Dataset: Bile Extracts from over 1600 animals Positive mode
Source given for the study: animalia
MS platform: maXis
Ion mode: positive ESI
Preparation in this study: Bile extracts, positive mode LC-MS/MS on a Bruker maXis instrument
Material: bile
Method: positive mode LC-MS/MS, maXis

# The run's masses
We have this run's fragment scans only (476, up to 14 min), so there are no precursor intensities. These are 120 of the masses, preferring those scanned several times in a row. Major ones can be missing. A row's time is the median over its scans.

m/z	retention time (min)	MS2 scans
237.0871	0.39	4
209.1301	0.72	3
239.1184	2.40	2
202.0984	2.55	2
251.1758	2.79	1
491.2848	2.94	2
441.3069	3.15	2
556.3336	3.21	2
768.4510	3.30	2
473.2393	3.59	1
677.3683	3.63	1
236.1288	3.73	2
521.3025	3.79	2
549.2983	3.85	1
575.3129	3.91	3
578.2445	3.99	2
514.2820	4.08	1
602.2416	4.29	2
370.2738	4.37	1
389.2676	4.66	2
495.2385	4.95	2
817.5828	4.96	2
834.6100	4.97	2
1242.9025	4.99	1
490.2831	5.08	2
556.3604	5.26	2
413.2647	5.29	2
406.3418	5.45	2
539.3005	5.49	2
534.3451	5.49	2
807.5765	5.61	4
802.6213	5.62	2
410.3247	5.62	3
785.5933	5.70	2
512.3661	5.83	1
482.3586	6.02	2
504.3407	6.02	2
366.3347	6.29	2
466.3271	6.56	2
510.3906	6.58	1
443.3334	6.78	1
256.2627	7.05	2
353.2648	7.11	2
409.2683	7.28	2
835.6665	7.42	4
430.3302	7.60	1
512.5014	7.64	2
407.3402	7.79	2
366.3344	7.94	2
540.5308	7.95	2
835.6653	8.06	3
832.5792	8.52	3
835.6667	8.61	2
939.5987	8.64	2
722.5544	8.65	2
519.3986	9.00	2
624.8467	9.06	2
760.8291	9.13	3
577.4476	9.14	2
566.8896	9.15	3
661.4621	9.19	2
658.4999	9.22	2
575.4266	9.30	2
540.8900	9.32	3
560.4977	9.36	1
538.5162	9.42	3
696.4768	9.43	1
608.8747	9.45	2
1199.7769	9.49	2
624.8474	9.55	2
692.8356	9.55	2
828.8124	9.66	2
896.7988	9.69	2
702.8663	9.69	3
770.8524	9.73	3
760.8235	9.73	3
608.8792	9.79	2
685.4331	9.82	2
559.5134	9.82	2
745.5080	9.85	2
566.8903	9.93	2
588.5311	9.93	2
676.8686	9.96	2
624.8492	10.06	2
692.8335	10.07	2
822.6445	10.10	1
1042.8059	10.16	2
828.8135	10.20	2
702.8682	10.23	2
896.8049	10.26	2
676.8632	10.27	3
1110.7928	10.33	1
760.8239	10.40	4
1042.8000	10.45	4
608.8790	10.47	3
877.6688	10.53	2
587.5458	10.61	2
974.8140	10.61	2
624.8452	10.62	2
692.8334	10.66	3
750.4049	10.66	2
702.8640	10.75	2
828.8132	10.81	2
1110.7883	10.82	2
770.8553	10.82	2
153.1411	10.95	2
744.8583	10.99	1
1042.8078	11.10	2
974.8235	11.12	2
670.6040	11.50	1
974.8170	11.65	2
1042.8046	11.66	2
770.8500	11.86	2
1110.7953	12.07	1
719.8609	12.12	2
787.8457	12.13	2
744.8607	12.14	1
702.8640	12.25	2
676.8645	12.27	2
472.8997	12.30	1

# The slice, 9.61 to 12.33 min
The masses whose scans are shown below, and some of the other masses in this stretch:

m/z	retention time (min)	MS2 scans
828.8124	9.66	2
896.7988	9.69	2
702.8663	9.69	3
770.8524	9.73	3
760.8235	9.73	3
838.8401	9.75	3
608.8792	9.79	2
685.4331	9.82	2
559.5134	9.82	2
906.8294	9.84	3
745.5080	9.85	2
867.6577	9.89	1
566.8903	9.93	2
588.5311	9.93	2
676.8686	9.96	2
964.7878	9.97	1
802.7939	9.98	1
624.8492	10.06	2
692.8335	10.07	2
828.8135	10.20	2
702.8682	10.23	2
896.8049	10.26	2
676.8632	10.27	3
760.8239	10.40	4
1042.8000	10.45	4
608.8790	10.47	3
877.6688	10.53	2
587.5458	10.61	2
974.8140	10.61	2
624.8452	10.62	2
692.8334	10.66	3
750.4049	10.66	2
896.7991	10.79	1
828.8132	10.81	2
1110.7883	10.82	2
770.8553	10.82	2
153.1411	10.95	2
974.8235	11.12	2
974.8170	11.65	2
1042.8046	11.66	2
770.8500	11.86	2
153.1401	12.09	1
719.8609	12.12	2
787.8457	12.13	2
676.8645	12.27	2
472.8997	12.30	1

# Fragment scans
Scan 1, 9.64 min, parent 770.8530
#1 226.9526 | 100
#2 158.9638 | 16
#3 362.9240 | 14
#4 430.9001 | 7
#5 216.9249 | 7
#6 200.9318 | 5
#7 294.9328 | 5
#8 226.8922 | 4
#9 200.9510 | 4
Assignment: Likely salt cluster ion.

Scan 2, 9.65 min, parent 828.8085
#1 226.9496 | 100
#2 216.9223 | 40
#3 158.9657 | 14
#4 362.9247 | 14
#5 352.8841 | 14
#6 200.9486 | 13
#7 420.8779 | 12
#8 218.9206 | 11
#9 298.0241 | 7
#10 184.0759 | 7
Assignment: Likely salt cluster ion: C11H11O22ClNa13+. This scan alone may not settle the call.

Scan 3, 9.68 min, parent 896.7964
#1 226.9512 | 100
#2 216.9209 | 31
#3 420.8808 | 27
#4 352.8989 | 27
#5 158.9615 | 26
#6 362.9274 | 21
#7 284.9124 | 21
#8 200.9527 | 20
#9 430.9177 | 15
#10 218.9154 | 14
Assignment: Likely salt cluster ion: C12H12O24ClNa14+.

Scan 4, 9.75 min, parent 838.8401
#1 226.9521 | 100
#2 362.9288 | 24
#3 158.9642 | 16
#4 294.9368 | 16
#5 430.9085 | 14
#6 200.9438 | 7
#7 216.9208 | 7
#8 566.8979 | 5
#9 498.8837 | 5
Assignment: Likely salt cluster ion.

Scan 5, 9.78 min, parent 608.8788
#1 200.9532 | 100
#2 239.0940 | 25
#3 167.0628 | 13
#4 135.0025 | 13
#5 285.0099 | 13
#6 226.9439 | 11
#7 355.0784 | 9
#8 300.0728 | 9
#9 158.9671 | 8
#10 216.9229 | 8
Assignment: Likely inorganic or metal-containing ion. This scan alone may not settle the call.

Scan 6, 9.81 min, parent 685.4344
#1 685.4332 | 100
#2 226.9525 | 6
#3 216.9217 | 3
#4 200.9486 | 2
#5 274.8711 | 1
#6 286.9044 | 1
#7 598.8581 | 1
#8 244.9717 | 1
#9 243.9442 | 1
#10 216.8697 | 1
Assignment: The ion is C42H63NaO4P+. Another ion of the same compound would help confirm this.

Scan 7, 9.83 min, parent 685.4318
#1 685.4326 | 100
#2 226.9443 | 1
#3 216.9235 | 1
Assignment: The ion is C42H63NaO4P+. Another ion of the same compound would help confirm this.

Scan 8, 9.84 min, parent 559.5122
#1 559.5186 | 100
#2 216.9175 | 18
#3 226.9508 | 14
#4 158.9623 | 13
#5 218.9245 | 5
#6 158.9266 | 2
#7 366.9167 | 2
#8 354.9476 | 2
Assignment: Likely inorganic or metal-containing ion.

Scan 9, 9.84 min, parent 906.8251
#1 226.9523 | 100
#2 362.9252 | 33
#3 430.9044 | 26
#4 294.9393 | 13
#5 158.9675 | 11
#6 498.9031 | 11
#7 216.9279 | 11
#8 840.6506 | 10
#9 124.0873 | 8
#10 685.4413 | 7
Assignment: Likely salt cluster ion. This scan alone may not settle the call.

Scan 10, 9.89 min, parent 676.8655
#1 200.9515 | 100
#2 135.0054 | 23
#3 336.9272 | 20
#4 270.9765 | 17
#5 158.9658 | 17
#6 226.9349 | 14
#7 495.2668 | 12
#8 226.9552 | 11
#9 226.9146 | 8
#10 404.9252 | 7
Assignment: Likely inorganic or metal-containing ion.

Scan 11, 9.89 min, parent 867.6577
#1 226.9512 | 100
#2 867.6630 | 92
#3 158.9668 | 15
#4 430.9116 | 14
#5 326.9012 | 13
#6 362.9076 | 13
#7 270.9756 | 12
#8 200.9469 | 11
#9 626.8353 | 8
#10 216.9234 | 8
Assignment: Best ion formula, uncertain: C49H92N2O8P+.

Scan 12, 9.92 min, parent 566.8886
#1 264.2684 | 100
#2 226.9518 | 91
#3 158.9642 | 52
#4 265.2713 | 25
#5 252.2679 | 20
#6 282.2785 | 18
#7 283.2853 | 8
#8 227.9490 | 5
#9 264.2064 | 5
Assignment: Likely salt cluster ion. This scan alone may not settle the call.

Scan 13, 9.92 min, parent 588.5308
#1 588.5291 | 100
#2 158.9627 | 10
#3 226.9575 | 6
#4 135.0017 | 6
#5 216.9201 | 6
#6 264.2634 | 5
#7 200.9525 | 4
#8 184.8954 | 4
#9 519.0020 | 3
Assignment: The ion is C36H71NNaO3+. Another ion of the same compound would help confirm this.

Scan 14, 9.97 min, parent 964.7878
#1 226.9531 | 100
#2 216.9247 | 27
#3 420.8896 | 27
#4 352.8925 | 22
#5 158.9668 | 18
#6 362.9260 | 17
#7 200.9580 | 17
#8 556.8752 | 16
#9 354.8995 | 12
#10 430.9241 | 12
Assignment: Likely salt cluster ion: C13H13O26ClNa15+. This scan alone may not settle the call.

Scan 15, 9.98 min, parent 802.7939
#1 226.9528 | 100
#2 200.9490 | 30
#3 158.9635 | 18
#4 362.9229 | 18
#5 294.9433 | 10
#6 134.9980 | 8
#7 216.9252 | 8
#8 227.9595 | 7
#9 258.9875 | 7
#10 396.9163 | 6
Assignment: Likely salt cluster ion: C9H13O20Cl2Na11K+.

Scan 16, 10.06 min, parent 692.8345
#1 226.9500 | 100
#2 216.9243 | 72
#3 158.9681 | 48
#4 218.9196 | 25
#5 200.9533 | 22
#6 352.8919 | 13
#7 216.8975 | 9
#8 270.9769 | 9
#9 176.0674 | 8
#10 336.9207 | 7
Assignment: Likely inorganic or metal-containing ion.

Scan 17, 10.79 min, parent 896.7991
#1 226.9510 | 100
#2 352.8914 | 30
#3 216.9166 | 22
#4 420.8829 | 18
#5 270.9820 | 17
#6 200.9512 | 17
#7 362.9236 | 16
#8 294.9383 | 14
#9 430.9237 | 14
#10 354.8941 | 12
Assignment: Likely salt cluster ion: C12H12O24ClNa14+. This scan alone may not settle the call.

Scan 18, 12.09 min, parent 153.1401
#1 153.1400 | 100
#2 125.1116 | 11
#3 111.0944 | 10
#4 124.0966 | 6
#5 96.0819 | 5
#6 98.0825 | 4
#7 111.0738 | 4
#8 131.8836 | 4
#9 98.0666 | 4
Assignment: The ion is C9H17N2+.

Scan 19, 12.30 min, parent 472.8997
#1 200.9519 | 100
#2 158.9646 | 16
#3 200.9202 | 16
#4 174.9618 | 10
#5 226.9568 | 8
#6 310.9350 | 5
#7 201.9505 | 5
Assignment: Likely inorganic or metal-containing ion.

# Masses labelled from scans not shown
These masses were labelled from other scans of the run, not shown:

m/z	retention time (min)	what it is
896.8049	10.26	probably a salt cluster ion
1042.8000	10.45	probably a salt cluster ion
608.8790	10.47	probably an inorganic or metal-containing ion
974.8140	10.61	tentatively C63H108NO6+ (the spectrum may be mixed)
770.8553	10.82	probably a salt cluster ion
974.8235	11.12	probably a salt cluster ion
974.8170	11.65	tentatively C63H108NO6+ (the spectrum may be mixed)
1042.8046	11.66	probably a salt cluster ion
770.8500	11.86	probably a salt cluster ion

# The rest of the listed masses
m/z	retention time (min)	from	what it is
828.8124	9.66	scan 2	probably a salt cluster ion
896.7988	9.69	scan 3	probably a salt cluster ion
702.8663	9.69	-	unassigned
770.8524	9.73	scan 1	probably a salt cluster ion
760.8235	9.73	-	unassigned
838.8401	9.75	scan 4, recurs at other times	probably a salt cluster ion (perhaps background, or a peak's tail)
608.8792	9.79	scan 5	probably an inorganic or metal-containing ion
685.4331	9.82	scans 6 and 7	probably C42H63NaO4P+
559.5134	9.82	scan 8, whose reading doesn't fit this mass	unassigned
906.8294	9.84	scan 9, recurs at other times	probably a salt cluster ion (perhaps background, or a peak's tail)
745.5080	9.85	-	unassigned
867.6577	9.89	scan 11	tentatively C49H92N2O8P+
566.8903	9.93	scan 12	probably a salt cluster ion
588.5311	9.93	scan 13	probably C36H71NNaO3+
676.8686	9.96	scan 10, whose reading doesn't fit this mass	unassigned
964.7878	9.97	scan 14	probably a salt cluster ion
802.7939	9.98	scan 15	probably a salt cluster ion
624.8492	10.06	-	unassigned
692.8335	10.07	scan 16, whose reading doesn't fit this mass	unassigned
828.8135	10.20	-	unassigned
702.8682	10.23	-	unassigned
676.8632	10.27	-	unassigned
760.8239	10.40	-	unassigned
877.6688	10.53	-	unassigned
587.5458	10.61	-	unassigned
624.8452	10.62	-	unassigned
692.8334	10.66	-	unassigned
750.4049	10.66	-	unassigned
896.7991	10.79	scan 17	probably a salt cluster ion
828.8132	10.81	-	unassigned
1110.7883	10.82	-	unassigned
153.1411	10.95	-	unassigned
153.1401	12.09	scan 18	probably C9H17N2+
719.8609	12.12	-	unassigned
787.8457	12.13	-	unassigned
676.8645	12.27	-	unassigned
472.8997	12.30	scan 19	probably an inorganic or metal-containing ion